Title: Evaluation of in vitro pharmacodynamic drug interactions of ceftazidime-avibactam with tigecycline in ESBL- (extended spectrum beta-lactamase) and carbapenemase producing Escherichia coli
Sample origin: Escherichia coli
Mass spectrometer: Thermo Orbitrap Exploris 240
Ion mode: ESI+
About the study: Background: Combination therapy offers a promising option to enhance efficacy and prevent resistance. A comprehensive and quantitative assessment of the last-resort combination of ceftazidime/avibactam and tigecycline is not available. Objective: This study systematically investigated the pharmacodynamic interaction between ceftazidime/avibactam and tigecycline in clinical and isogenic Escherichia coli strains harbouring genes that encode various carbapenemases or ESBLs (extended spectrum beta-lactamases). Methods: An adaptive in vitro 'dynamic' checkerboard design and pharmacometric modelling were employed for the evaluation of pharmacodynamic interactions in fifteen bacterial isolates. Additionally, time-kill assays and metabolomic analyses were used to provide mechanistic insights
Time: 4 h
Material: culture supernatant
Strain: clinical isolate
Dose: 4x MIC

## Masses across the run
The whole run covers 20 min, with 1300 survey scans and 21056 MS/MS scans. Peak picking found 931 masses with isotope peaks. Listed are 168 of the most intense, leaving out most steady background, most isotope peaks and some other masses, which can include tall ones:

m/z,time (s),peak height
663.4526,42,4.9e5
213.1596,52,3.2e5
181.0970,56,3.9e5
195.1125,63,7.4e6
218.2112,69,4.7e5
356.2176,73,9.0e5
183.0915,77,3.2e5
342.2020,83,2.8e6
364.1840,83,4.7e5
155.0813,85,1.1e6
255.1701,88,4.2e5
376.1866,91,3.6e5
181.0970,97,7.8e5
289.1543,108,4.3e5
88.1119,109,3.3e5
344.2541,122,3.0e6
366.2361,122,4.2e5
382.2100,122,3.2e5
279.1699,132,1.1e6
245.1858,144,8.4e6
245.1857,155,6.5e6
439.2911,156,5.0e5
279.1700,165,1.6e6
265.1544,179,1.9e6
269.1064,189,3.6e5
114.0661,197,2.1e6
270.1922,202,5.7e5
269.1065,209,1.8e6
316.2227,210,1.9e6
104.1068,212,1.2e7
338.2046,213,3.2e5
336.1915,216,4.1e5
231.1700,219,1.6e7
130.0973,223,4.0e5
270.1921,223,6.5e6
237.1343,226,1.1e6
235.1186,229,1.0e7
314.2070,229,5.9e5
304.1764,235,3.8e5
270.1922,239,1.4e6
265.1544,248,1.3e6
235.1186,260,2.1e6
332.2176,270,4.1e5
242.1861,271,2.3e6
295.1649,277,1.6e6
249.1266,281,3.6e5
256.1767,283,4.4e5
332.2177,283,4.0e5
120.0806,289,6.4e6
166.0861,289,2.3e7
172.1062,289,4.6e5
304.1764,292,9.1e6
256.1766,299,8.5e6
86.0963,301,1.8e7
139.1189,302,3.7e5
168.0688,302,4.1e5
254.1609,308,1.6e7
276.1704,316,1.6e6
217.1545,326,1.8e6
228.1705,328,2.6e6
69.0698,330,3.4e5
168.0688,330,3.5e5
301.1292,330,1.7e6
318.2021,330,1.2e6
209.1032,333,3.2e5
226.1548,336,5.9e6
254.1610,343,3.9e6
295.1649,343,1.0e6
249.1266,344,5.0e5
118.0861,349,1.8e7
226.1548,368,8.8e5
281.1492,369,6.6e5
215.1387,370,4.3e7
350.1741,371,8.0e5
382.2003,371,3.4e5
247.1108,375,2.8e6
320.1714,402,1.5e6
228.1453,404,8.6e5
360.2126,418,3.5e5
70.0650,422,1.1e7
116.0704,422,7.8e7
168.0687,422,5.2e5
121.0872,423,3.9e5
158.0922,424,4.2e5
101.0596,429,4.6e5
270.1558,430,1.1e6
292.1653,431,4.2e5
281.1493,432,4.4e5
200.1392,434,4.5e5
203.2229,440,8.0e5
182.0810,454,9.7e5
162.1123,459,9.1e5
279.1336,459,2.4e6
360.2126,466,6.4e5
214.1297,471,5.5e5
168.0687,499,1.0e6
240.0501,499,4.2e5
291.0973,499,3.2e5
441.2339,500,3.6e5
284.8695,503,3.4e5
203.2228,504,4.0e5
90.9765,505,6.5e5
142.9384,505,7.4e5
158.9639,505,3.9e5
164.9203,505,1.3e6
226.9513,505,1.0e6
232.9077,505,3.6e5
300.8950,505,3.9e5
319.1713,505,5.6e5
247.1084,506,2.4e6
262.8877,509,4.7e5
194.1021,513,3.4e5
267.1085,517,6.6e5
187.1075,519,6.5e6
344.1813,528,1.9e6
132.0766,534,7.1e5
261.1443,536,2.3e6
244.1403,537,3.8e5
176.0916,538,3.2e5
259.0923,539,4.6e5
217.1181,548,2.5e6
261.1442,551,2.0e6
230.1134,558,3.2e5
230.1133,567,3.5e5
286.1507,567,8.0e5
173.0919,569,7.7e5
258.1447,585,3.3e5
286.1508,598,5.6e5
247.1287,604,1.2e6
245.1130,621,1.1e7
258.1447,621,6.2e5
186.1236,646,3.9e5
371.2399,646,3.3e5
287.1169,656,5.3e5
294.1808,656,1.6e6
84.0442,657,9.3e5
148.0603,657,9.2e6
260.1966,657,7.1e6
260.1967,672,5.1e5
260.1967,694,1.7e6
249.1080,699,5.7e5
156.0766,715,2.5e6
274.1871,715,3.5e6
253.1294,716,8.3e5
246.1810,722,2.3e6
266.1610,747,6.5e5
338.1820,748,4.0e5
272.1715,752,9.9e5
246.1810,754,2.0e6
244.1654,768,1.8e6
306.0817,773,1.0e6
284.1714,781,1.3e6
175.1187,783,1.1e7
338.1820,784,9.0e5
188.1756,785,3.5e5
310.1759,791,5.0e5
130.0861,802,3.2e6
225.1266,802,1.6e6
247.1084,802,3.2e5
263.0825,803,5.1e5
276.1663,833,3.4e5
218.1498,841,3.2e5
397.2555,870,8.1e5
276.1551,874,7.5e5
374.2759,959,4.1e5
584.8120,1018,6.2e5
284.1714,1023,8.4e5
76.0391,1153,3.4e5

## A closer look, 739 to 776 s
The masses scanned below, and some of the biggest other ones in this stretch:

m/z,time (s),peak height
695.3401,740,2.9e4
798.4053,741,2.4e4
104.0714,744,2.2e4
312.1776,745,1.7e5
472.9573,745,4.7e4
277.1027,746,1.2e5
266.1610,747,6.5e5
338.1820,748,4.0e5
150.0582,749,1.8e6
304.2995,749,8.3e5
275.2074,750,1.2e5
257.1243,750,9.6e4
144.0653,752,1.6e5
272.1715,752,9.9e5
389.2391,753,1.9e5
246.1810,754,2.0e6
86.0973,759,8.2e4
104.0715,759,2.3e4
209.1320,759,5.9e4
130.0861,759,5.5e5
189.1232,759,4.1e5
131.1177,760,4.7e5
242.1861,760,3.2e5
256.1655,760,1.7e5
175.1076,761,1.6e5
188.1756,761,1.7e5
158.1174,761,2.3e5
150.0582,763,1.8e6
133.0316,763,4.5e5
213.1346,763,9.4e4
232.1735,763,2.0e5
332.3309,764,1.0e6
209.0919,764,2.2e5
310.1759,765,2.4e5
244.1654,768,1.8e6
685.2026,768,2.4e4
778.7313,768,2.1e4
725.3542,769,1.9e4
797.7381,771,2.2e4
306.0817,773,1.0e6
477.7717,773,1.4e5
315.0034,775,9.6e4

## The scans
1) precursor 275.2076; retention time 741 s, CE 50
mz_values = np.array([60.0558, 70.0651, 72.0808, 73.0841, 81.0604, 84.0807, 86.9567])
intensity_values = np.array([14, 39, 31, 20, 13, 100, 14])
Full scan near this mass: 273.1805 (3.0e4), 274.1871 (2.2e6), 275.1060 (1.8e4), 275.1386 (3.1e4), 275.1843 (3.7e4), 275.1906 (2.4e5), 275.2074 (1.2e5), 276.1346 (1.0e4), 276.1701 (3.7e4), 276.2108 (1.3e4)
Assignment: Likely formula C12H26N4O3 ([M+H]+, ion C12H27N4O3+). Likely class: Carboxylic acids and derivatives. The spectrum may be mixed.
Peak assignments: 70.0651 = C4H8N+; 72.0808 = C4H10N+; 84.0807 = C5H10N+

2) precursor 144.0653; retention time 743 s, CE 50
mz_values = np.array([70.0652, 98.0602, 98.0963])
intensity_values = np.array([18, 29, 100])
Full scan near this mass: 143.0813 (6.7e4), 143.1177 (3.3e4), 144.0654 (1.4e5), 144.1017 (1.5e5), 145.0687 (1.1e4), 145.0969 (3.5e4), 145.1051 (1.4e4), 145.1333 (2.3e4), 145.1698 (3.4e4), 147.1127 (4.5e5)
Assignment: Likely formula C6H9NO3 ([M+H]+, ion C6H10NO3+). Some main peaks are unassigned, so the spectrum may be mixed. The spectrum may be mixed.

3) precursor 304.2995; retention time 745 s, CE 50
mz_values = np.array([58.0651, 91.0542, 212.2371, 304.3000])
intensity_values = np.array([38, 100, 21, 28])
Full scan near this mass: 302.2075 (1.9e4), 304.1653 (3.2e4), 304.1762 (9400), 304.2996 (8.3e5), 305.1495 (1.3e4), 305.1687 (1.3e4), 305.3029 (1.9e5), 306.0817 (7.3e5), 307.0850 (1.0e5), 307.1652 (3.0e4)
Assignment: Benzododecinium, CCCCCCCCCCCC[N+](C)(C)Cc1ccccc1 or a close isomer (C21H38N, [M]+). Likely class: Benzene and substituted derivatives.
Peak assignments: 58.0651 = C3H8N+; 91.0542 = C7H7+; 212.2371 = C14H30N+; 304.3000 = C21H38N+ precursor

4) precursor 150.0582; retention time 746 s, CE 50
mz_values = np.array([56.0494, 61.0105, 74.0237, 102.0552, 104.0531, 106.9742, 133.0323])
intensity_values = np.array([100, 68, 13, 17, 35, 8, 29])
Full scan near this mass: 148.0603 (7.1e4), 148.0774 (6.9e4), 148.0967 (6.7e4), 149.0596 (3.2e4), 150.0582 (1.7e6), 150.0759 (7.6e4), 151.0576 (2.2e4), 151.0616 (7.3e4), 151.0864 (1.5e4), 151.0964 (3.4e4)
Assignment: Level 2: Methionine | C5H11NO2S | [M+H]+ | CSCCC(N)C(=O)O. Class: Organic acids and derivatives > Carboxylic acids and derivatives.
Peak assignments: 56.0494 = C3H6N+; 61.0105 = C2H5S+; 102.0552 = C4H8NO2+; 104.0531 = C4H10NS+; 133.0323 = C5H9O2S+

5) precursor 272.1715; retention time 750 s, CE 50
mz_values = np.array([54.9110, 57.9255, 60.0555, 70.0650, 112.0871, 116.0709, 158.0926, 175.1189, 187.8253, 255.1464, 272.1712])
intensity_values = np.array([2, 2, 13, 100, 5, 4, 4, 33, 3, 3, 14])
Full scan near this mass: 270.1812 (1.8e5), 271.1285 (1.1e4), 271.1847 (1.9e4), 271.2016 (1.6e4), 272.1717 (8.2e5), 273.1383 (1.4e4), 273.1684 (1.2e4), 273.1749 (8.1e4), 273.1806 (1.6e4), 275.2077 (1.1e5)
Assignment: Likely formula C11H21N5O3 ([M+H]+, ion C11H22N5O3+). Likely class: Carboxylic acids and derivatives.
Peak assignments: 70.0650 = C4H8N+; 112.0871 = C5H10N3+; 116.0709 = C5H10NO2+; 175.1189 = C6H15N4O2+; 272.1712 = C11H22N5O3+ precursor
Structure candidates for C11H21N5O3 [M+H]+, most likely first: NC(N)=NCCCC(N)C(=O)N1CCCC1C(=O)O 0.40; Prolylarginine, N=C(N)NCCCC(NC(=O)C1CCCN1)C(=O)O 0.07; not listed 0.53

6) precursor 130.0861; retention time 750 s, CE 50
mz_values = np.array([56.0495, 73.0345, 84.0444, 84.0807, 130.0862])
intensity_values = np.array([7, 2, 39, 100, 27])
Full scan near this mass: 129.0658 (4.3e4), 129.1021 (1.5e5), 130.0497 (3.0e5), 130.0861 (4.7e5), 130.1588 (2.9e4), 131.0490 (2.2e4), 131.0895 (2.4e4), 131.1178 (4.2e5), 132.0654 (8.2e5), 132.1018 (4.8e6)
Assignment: [M+H]+ of C6H11NO2; best candidate, uncertain: Pipecolic acid, O=C(O)C1CCCCN1. Likely class: Carboxylic acids and derivatives.
Peak assignments: 56.0495 = C3H6N+; 84.0444 = C4H6NO+; 84.0807 = C5H10N+; 130.0862 = C6H12NO2+ precursor
Structure candidates for C6H11NO2 [M+H]+, most likely first: Pipecolic acid, O=C(O)C1CCCCN1 0.70; not listed 0.30

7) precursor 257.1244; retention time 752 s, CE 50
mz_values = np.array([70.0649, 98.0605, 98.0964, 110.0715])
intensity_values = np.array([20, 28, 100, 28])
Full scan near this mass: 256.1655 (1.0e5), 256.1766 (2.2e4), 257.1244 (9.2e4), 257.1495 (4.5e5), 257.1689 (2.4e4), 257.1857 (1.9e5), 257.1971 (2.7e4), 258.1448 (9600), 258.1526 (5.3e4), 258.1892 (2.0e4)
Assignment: Likely formula C10H16N4O4 ([M+H]+, ion C10H17N4O4+). Likely class: Carboxylic acids and derivatives. A better scan would help confirm this. The spectrum may be mixed.
Peak assignments: 70.0649 = C4H8N+; 98.0605 = C5H8NO+; 98.0964 = C6H12N+; 110.0715 = C5H8N3+
Structure candidates for C10H16N4O4 [M+H]+, most likely first: Histidylthreonine, CC(O)C(NC(=O)C(N)Cc1c[nH]cn1)C(=O)O 0.38; Thr-His, CC(O)C(N)C(=O)NC(Cc1cnc[nH]1)C(=O)O 0.06; not listed 0.56

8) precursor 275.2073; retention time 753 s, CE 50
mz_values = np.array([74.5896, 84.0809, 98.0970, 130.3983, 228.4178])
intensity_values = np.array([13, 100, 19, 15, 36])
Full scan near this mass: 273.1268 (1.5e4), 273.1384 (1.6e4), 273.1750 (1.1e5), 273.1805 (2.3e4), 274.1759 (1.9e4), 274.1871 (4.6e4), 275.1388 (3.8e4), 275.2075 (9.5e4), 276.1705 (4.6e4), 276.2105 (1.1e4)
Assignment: Likely formula C12H26N4O3 ([M+H]+, ion C12H27N4O3+). Likely class: Carboxylic acids and derivatives.
Peak assignments: 84.0809 = C5H10N+; 98.0970 = C6H12N+

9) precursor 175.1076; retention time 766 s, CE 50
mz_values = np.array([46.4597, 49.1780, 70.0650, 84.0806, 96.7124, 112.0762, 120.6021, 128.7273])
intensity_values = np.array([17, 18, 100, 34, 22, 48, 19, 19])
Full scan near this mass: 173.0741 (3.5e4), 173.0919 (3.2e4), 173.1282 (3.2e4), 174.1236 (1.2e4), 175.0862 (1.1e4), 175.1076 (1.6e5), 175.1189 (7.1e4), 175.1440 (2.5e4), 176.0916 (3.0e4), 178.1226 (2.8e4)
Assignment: Composition C7H15N2O3+; not identified further. Likely class: Carboxylic acids and derivatives.
Peak assignments: 70.0650 = C4H8N+; 84.0806 = C5H10N+; 112.0762 = C6H10NO+
Structure candidates for C7H14N2O3 [M+H]+, most likely first: N-epsilon-Formyl-L-lysine, NC(CCCCNC=O)C(=O)O 0.14; not listed 0.86

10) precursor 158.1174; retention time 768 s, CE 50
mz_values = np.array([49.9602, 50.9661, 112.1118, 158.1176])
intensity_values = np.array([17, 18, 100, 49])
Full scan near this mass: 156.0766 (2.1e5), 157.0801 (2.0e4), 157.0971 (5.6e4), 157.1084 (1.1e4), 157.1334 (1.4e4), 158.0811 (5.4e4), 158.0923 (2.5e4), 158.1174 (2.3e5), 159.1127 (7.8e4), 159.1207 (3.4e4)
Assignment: Composition C8H16NO2+; not identified further. Likely class: Carboxylic acids and derivatives.
Peak assignments: 112.1118 = C7H14N+; 158.1176 = C8H16NO2+ precursor

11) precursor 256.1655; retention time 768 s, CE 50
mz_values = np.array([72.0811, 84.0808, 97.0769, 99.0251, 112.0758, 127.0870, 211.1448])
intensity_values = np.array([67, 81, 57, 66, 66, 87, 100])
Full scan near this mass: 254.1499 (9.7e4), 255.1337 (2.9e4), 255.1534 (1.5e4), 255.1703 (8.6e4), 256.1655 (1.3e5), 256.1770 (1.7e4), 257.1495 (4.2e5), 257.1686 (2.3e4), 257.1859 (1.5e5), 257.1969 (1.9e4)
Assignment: Composition C12H22N3O3+; not identified further.
Peak assignments: 72.0811 = C4H10N+; 84.0808 = C5H10N+; 97.0769 = C5H9N2+; 112.0758 = C6H10NO+; 127.0870 = C6H11N2O+; 211.1448 = C11H19N2O2+

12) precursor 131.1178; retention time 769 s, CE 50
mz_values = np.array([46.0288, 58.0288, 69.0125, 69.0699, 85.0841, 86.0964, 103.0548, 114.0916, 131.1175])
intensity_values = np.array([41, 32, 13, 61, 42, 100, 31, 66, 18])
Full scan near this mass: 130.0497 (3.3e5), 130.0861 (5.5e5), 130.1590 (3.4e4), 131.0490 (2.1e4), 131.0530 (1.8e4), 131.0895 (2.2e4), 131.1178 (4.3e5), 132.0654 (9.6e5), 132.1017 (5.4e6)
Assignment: Likely formula C6H14N2O ([M+H]+, ion C6H15N2O+). Likely class: Carboxylic acids and derivatives.
Peak assignments: 46.0288 = CH4NO+; 58.0288 = C2H4NO+; 69.0699 = C5H9+; 86.0964 = C5H12N+; 114.0916 = C6H12NO+; 131.1175 = C6H15N2O+ precursor
Structure candidates for C6H14N2O [M+H]+, most likely first: N-(5-aminopentyl)formamide, NCCCCCNC=O 0.45; not listed 0.55

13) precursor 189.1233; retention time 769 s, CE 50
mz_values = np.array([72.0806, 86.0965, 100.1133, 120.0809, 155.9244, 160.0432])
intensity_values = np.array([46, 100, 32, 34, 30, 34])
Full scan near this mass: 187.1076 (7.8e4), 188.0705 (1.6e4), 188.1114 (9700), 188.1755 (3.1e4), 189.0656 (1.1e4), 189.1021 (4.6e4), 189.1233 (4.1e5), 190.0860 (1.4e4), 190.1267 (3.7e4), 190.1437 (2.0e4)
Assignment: Likely formula C8H16N2O3 ([M+H]+, ion C8H17N2O3+). Likely class: Carboxylic acids and derivatives.
Peak assignments: 72.0806 = C4H10N+; 86.0965 = C5H12N+

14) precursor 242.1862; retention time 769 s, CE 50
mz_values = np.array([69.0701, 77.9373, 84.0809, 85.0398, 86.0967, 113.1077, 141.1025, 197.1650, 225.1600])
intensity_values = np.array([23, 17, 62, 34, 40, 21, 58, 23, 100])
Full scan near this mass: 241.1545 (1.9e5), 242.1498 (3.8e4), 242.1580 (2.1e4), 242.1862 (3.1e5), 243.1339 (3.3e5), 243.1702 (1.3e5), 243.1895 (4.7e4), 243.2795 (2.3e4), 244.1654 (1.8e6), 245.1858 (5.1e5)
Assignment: Likely formula C12H23N3O2 ([M+H]+, ion C12H24N3O2+).
Peak assignments: 69.0701 = C5H9+; 84.0809 = C5H10N+; 85.0398 = C3H5N2O+; 86.0967 = C5H12N+; 113.1077 = C6H13N2+; 141.1025 = C7H13N2O+; 197.1650 = C11H21N2O+; 225.1600 = C12H21N2O2+
Structure candidates for C12H23N3O2 [M+H]+, most likely first: 3-(4-aminobutyl)-6-(2-methylpropyl)piperazine-2,5-dione, CC(C)CC1NC(=O)C(CCCCN)NC1=O 0.34; 3-(4-aminobutyl)-6-[(2S)-butan-2-yl]piperazine-2,5-dione, CCC(C)C1NC(=O)C(CCCCN)NC1=O (in silico) 0.12; not listed 0.54

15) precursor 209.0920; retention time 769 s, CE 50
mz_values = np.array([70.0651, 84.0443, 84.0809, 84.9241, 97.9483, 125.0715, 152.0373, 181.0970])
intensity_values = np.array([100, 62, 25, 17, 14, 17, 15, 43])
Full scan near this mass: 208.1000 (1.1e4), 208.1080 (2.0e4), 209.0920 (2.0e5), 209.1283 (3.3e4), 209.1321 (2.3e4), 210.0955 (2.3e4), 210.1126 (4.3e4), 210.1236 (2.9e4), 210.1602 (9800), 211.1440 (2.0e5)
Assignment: Composition C10H13N2O3+; not identified further. Likely class: Carboxylic acids and derivatives.
Peak assignments: 70.0651 = C4H8N+; 84.0443 = C4H6NO+; 84.0809 = C5H10N+; 125.0715 = C6H9N2O+; 181.0970 = C9H13N2O2+
Structure candidates, most likely first: 1,7-diazatricyclo[7.3.0.03,7]dodecane-2,6,8-trione, O=C1C2CCC(=O)N2C(=O)C2CCCN12 as [M+H]+ 0.21; Cyclo(Pro-Glu), O=C(O)CCC1NC(=O)C2CCCN2C1=O as [M+H-H2O]+ 0.10; PyroGlu-Pro, O=C1CCC(C(=O)N2CCCC2C(=O)O)N1 as [M+H-H2O]+ 0.06; not listed 0.63

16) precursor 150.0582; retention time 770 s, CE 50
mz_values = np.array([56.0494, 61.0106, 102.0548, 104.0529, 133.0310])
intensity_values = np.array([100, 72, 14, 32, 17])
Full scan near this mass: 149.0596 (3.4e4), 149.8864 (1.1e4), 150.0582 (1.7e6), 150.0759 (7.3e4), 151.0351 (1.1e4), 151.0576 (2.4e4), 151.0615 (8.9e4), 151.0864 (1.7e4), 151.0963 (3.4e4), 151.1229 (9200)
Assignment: [M+H]+, C5H11NO2S, CSCCC(N)C(=O)O, Methionine [level 2]. Compound class: Organic acids and derivatives > Carboxylic acids and derivatives.
Peak assignments: 56.0494 = C3H6N+; 61.0106 = C2H5S+; 102.0548 = C4H8NO2+; 104.0529 = C4H10NS+; 133.0310 = C5H9O2S+

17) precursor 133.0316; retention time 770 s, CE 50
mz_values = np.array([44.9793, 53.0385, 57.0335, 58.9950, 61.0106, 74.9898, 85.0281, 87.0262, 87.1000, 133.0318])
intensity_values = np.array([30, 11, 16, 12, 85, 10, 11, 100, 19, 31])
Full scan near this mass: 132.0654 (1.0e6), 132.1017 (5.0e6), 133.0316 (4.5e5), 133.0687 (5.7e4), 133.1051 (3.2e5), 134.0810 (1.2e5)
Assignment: Composition C5H9O2S+; not identified further.
Peak assignments: 44.9793 = CHS+; 53.0385 = C4H5+; 57.0335 = C3H5O+; 58.9950 = C2H3S+; 61.0106 = C2H5S+; 74.9898 = C2H3OS+; 85.0281 = C4H5O2+; 87.0262 = C4H7S+; 133.0318 = C5H9O2S+ precursor

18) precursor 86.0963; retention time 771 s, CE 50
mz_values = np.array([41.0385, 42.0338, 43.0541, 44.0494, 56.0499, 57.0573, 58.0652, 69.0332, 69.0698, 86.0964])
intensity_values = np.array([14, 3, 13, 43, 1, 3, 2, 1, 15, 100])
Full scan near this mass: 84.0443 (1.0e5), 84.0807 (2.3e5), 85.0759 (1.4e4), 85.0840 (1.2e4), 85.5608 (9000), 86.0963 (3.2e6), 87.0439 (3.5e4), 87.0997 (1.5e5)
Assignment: Composition C5H12N+; not identified further. May be an in-source fragment.
Peak assignments: 41.0385 = C3H5+; 42.0338 = C2H4N+; 43.0541 = C3H7+; 44.0494 = C2H6N+; 58.0652 = C3H8N+; 69.0698 = C5H9+; 86.0964 = C5H12N+ precursor

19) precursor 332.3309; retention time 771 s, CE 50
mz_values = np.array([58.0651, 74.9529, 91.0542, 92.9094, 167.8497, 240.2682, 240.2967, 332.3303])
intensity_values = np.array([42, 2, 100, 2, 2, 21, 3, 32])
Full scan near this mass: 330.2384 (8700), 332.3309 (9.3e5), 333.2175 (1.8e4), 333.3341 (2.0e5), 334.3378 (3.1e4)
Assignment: Composition C23H42N+; not identified further. Likely class: Benzene and substituted derivatives.
Peak assignments: 58.0651 = C3H8N+; 91.0542 = C7H7+; 240.2682 = C16H34N+; 332.3303 = C23H42N+ precursor

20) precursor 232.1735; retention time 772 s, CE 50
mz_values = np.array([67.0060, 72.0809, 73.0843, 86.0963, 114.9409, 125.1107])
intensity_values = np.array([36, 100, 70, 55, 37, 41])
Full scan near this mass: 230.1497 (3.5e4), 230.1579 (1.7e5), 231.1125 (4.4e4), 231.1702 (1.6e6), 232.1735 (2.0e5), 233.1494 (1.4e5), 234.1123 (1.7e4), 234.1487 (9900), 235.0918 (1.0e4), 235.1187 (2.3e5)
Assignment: Tentatively ValylIsoleucine, CCC(C)C(NC(=O)C(N)C(C)C)C(=O)O or a related isomer (C11H22N2O3, [M+H]+). Likely class: Carboxylic acids and derivatives. The selected precursor is its M+1 isotope peak.

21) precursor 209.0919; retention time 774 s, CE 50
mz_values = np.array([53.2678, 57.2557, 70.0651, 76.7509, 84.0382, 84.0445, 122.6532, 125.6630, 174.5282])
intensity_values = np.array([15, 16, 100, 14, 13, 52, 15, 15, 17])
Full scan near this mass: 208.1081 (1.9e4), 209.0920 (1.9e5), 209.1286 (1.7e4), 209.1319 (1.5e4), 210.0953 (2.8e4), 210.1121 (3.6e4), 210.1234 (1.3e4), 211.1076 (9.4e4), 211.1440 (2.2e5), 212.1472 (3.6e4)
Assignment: Composition C10H13N2O3+; not identified further. Likely class: Carboxylic acids and derivatives.
Peak assignments: 70.0651 = C4H8N+; 84.0445 = C4H6NO+

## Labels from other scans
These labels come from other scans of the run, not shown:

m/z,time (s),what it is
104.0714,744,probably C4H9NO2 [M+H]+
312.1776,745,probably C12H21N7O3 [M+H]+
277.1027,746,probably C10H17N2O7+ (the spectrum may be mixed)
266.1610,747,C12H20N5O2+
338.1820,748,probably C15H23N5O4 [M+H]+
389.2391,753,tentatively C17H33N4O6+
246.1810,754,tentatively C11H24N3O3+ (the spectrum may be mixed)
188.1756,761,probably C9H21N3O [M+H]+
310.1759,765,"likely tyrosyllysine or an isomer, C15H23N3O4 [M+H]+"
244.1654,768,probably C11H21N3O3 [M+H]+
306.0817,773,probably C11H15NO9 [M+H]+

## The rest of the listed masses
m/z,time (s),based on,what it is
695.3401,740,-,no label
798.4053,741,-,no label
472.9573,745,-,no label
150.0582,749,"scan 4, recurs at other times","putatively Methionine, C5H11NO2S [M+H]+ (perhaps background, or a peak's tail)"
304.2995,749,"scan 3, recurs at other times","Benzododecinium or an isomer, C21H38N [M]+, usually a lab contaminant (perhaps background, or a peak's tail)"
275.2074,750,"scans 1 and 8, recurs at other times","probably C12H26N4O3 [M+H]+ (the spectrum may be mixed) (perhaps background, or a peak's tail)"
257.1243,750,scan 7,probably C10H16N4O4 [M+H]+ (the spectrum may be mixed)
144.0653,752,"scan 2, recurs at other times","probably C6H9NO3 [M+H]+ (the spectrum may be mixed) (perhaps background, or a peak's tail)"
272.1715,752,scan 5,probably C11H21N5O3 [M+H]+
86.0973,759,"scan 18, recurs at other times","C5H12N+ (perhaps background, or a peak's tail)"
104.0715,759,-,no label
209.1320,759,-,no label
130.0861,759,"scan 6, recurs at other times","tentatively Pipecolic acid, C6H11NO2 [M+H]+ (perhaps background, or a peak's tail)"
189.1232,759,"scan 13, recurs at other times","probably C8H16N2O3 [M+H]+ (perhaps background, or a peak's tail)"
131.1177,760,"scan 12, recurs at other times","probably C6H14N2O [M+H]+ (perhaps background, or a peak's tail)"
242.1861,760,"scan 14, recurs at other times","probably C12H23N3O2 [M+H]+ (perhaps background, or a peak's tail)"
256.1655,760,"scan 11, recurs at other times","C12H22N3O3+ (perhaps background, or a peak's tail)"
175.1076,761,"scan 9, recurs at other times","C7H15N2O3+ (perhaps background, or a peak's tail)"
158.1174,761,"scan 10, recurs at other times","C8H16NO2+ (perhaps background, or a peak's tail)"
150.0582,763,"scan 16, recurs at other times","putatively Methionine, C5H11NO2S [M+H]+ (perhaps background, or a peak's tail)"
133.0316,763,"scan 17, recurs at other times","C5H9O2S+ (perhaps background, or a peak's tail)"
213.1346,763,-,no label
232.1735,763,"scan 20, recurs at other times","perhaps an isotope peak of C11H23N2O3+ (perhaps background, or a peak's tail)"
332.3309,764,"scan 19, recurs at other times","C23H42N+ (perhaps background, or a peak's tail)"
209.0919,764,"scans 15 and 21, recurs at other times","C10H13N2O3+ (perhaps background, or a peak's tail)"
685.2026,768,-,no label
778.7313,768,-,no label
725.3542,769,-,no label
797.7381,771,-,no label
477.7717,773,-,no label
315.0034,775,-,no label